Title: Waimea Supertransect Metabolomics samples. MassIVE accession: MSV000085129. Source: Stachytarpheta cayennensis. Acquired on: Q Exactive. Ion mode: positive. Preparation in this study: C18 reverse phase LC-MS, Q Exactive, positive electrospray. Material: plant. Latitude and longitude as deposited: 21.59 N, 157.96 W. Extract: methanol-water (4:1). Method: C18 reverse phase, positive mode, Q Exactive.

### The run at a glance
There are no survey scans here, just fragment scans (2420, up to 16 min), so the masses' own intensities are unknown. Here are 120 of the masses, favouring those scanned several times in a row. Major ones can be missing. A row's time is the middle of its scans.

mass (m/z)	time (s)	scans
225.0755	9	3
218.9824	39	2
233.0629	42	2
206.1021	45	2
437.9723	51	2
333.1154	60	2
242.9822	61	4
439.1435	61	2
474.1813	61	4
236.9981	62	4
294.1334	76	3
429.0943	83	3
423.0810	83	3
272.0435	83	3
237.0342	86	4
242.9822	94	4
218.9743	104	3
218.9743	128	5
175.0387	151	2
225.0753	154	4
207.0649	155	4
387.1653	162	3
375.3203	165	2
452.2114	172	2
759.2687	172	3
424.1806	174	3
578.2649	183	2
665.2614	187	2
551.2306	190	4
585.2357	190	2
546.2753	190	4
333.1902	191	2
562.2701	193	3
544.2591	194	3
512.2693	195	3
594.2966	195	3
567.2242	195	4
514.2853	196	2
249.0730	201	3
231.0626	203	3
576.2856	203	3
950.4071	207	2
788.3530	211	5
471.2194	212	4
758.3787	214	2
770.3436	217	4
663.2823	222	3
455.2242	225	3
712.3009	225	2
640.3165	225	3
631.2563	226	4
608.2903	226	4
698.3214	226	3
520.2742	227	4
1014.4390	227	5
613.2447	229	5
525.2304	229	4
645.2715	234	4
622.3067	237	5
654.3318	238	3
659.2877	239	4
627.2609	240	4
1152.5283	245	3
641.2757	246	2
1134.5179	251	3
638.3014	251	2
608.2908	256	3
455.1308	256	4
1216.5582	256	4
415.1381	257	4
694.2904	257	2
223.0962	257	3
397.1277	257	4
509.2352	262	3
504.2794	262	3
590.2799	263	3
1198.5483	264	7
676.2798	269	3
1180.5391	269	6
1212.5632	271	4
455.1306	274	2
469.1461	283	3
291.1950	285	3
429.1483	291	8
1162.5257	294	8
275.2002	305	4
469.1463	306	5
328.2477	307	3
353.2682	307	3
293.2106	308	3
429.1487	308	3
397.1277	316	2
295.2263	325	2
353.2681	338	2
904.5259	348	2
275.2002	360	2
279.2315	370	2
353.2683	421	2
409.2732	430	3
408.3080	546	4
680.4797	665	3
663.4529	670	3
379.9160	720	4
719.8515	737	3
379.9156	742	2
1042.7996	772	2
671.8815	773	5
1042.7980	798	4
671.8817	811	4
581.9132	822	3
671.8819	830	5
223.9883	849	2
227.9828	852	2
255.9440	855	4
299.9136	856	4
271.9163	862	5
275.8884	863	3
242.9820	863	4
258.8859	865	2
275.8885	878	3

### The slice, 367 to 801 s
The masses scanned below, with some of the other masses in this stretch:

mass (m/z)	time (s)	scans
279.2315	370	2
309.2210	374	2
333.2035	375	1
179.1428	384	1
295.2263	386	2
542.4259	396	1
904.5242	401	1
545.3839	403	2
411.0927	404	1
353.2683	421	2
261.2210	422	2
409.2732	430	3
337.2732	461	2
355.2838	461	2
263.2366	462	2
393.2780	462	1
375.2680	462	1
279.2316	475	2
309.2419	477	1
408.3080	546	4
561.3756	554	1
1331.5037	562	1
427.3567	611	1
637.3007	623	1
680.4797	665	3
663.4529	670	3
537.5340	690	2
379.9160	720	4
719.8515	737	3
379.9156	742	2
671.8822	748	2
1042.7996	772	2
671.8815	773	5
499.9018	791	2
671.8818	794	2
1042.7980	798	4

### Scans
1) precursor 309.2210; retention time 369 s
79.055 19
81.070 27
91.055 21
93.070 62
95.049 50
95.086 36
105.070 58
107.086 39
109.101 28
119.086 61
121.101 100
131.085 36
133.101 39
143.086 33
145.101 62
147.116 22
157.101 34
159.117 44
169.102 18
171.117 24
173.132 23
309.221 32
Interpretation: Composition C22H29O+; not identified further.
Annotated peaks: 79.055 C6H7+; 81.070 C6H9+; 91.055 C7H7+; 93.070 C7H9+; 95.049 C6H7O+; 95.086 C7H11+; 105.070 C8H9+; 107.086 C8H11+; 109.101 C8H13+; 119.086 C9H11+; 121.101 C9H13+; 131.085 C10H11+; 133.101 C10H13+; 143.086 C11H11+; 145.101 C11H13+; 147.116 C11H15+; 157.101 C12H13+; 159.117 C12H15+; 169.102 C13H13+; 171.117 C13H15+; 173.132 C13H17+; 309.221 C22H29O+ precursor

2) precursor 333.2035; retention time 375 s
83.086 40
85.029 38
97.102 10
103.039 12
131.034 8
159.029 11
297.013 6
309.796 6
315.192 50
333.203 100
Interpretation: Likely formula C18H30O4 ([M+Na]+, ion C18H30NaO4+). This ion alone may not settle the call.
Annotated peaks: 83.086 C6H11+; 85.029 C4H5O2+; 97.102 C7H13+; 103.039 C4H7O3+; 131.034 C5H7O4+; 315.192 C18H28NaO3+ loss of H2O; 333.203 C18H30NaO4+ precursor

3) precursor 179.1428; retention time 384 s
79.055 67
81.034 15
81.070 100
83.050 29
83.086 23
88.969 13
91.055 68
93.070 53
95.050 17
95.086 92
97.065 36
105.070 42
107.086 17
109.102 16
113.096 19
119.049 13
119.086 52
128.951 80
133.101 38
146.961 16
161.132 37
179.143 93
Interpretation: Composition C12H19O+; not identified further.
Annotated peaks: 79.055 C6H7+; 81.034 C5H5O+ loss of C7H14; 81.070 C6H9+ loss of C6H10O; 83.050 C5H7O+ loss of C7H12; 83.086 C6H11+ loss of C6H8O; 91.055 C7H7+ loss of C5H12O; 93.070 C7H9+ loss of C5H10O; 95.050 C6H7O+ loss of C6H12; 95.086 C7H11+ loss of C5H8O; 97.065 C6H9O+ loss of C6H10; 105.070 C8H9+ loss of C4H10O; 107.086 C8H11+ loss of C4H8O; 109.102 C8H13+ loss of C4H6O; 113.096 C7H13O+ loss of C5H6; 119.086 C9H11+ loss of C3H8O; 133.101 C10H13+ loss of C2H6O; 161.132 C12H17+ loss of H2O; 179.143 C12H19O+ precursor

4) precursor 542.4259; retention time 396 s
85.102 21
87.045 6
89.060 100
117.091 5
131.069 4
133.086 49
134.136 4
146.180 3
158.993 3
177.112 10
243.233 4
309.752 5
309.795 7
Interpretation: Likely formula C27H56O9 ([M+NH4]+, ion C27H60NO9+). Likely class: Organooxygen compounds.
Annotated peaks: 85.102 C6H13+; 87.045 C4H7O2+; 89.060 C4H9O2+; 117.091 C6H13O2+; 133.086 C6H13O3+; 177.112 C8H17O4+

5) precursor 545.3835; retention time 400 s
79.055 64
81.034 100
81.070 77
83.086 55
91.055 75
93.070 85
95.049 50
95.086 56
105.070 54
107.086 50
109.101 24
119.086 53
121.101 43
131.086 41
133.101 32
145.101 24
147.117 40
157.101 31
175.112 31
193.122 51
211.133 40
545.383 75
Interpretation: Composition C33H53O6+; not identified further.
Annotated peaks: 79.055 C6H7+; 81.034 C5H5O+; 81.070 C6H9+; 83.086 C6H11+; 91.055 C7H7+; 93.070 C7H9+; 95.049 C6H7O+; 95.086 C7H11+; 105.070 C8H9+; 107.086 C8H11+; 109.101 C8H13+; 119.086 C9H11+; 121.101 C9H13+; 131.086 C10H11+; 133.101 C10H13+; 145.101 C11H13+; 147.117 C11H15+; 157.101 C12H13+; 175.112 C12H15O+; 193.122 C12H17O2+; 211.133 C12H19O3+; 545.383 C33H53O6+ precursor

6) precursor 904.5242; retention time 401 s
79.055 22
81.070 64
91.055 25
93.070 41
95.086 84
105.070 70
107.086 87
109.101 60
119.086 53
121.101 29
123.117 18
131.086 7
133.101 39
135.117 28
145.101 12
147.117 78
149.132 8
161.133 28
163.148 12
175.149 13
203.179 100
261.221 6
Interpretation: Likely formula C45H74O17 ([M+NH4]+, ion C45H78NO17+). This scan alone may not settle the call.
Annotated peaks: 79.055 C6H7+; 81.070 C6H9+; 91.055 C7H7+; 93.070 C7H9+; 95.086 C7H11+; 105.070 C8H9+; 107.086 C8H11+; 109.101 C8H13+; 119.086 C9H11+; 121.101 C9H13+; 123.117 C9H15+; 131.086 C10H11+; 133.101 C10H13+; 135.117 C10H15+; 145.101 C11H13+; 147.117 C11H15+; 149.132 C11H17+; 161.133 C12H17+; 163.148 C12H19+; 175.149 C13H19+; 203.179 C15H23+; 261.221 C18H29O+

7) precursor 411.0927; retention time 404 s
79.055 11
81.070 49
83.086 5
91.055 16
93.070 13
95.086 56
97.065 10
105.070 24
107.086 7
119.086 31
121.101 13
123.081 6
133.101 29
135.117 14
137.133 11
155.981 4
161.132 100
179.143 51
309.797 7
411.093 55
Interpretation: Small ions: 161.132 C12H17+, 137.133 C10H17+, 135.117 C10H15+, 133.101 C10H13+, 123.081 C8H11O+, 121.101 C9H13+, 119.086 C9H11+, 107.086 C8H11+, 105.070 C8H9+, 97.065 C6H9O+, 95.086 C7H11+, 93.070 C7H9+, 91.055 C7H7+, 83.086 C6H11+, 81.070 C6H9+, 79.055 C6H7+. Often a marker: 91.055 (benzyl or tropylium); isomers are possible. Ranked ion formulas (unconfirmed): C18H19O11+ 0.41; C19H23O6S2+ 0.12.

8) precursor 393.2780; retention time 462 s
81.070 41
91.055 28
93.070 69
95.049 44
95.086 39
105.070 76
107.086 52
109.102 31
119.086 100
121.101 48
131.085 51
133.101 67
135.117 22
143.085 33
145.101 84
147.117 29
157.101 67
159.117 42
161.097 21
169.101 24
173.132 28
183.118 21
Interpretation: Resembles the [M+H-H2O]+ spectrum of 21,21-O-dihydroophiobolin G (CC(C)=CC=CC(C)C1CCC2(C)CC3C(C)=CC(=O)C3C(CO)=CCC12, m/z 351.2682); the precursor differs by +C2H2O. 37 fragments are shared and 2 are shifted. That gives C27H37O2+. Treat the relationship as a lead only.
Annotated peaks: 81.070 C6H9+; 91.055 C7H7+; 93.070 C7H9+; 95.049 C6H7O+; 95.086 C7H11+; 105.070 C8H9+; 107.086 C8H11+; 109.102 C8H13+; 119.086 C9H11+; 121.101 C9H13+; 131.085 C10H11+; 133.101 C10H13+; 135.117 C10H15+; 143.085 C11H11+; 145.101 C11H13+; 147.117 C11H15+; 157.101 C12H13+; 159.117 C12H15+; 161.097 C11H13O+; 169.101 C13H13+; 173.132 C13H17+; 183.118 C14H15+

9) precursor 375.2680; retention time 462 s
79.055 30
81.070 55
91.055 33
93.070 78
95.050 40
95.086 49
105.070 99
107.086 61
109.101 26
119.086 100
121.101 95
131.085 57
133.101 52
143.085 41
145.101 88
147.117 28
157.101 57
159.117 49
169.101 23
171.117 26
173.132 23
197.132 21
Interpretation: Tentative composition C27H35O+.
Annotated peaks: 79.055 C6H7+; 81.070 C6H9+; 91.055 C7H7+; 93.070 C7H9+; 95.050 C6H7O+; 95.086 C7H11+; 105.070 C8H9+; 107.086 C8H11+; 109.101 C8H13+; 119.086 C9H11+; 121.101 C9H13+; 131.085 C10H11+; 133.101 C10H13+; 143.085 C11H11+; 145.101 C11H13+; 147.117 C11H15+; 157.101 C12H13+; 159.117 C12H15+; 169.101 C13H13+; 171.117 C13H15+; 173.132 C13H17+; 197.132 C15H17+

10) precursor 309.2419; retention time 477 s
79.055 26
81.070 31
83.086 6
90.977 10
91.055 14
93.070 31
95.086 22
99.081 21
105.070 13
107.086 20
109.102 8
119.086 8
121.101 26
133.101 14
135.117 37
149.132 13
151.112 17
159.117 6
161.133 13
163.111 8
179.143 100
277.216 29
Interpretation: Composition C19H33O3+; not identified further. Likely class: Fatty Acyls.
Annotated peaks: 79.055 C6H7+; 81.070 C6H9+; 83.086 C6H11+; 91.055 C7H7+; 93.070 C7H9+; 95.086 C7H11+; 99.081 C6H11O+; 105.070 C8H9+; 107.086 C8H11+; 109.102 C8H13+; 119.086 C9H11+; 121.101 C9H13+; 133.101 C10H13+; 135.117 C10H15+; 149.132 C11H17+; 151.112 C10H15O+; 159.117 C12H15+; 161.133 C12H17+; 163.111 C11H15O+; 179.143 C12H19O+; 277.216 C18H29O2+ loss of CH4O

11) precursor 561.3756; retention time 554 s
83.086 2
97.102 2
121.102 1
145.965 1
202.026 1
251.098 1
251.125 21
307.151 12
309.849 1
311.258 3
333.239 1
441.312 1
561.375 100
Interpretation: Likely formula C31H54O7 ([M+Na]+, ion C31H54NaO7+). Likely class: Glycerolipids.
Annotated peaks: 83.086 C6H11+; 97.102 C7H13+; 251.125 C12H20NaO4+; 307.151 C15H24NaO5+; 311.258 C19H35O3+; 333.239 C19H34NaO3+; 561.375 C31H54NaO7+ precursor

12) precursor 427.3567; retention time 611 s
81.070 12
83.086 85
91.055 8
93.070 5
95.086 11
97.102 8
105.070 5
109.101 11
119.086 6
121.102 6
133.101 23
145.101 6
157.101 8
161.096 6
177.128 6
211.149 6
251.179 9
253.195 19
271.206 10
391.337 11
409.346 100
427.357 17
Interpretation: Composition C29H47O2+; not identified further. Likely class: Steroids and steroid derivatives.
Annotated peaks: 81.070 C6H9+; 83.086 C6H11+; 91.055 C7H7+; 93.070 C7H9+; 95.086 C7H11+; 97.102 C7H13+; 105.070 C8H9+; 109.101 C8H13+; 119.086 C9H11+; 121.102 C9H13+; 133.101 C10H13+; 145.101 C11H13+; 157.101 C12H13+; 161.096 C11H13O+; 177.128 C12H17O+; 211.149 C16H19+; 253.195 C19H25+; 271.206 C19H27O+; 391.337 C29H43+ loss of 2 H2O; 409.346 C29H45O+ loss of H2O; 427.357 C29H47O2+ precursor

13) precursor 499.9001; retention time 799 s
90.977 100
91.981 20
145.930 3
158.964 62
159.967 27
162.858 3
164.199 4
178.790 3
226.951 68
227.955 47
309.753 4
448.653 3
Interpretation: Likely inorganic or metal-containing ion.

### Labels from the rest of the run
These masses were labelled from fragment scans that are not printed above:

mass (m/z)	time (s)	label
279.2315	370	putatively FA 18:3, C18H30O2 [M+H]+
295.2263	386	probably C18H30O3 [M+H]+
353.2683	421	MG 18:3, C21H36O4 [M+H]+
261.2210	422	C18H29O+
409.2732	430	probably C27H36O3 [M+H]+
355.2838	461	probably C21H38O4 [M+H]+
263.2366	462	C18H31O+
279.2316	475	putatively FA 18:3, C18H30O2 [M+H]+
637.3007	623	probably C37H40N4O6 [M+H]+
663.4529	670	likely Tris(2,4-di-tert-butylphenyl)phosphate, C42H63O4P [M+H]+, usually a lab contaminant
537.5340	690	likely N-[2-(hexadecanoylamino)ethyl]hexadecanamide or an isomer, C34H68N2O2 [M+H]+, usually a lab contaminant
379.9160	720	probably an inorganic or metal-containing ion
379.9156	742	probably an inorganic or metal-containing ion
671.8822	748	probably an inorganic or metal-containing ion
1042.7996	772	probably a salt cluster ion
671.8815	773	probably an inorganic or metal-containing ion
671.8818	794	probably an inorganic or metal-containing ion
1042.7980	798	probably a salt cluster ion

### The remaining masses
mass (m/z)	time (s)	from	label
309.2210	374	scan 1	C22H29O+
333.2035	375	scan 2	probably C18H30O4 [M+Na]+
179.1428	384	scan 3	C12H19O+
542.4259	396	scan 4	probably C27H56O9 [M+NH4]+
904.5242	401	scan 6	probably C45H74O17 [M+NH4]+
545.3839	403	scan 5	C33H53O6+
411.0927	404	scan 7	unknown
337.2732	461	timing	probably [M+H-H2O]+ of the molecule that gives 355.2838 (C21H38O4)
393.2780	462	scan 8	C27H37O2+
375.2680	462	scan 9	tentatively C27H35O+
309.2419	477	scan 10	C19H33O3+
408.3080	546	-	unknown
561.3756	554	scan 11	probably C31H54O7 [M+Na]+
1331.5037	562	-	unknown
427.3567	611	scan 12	C29H47O2+
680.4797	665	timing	probably [M+NH4]+ of the molecule that gives 663.4529 (likely Tris(2,4-di-tert-butylphenyl)phosphate), usually a lab contaminant
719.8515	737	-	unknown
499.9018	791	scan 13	probably an inorganic or metal-containing ion

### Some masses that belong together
- At 461 s, 2 masses probably come from one molecule, C21H38O4: 355.2838 [M+H]+ and 337.2732 [M+H-H2O]+.
- At 670 s, 2 masses probably come from one molecule, likely Tris(2,4-di-tert-butylphenyl)phosphate (C42H63O4P), usually a lab contaminant: 663.4529 [M+H]+ and 680.4797 [M+NH4]+.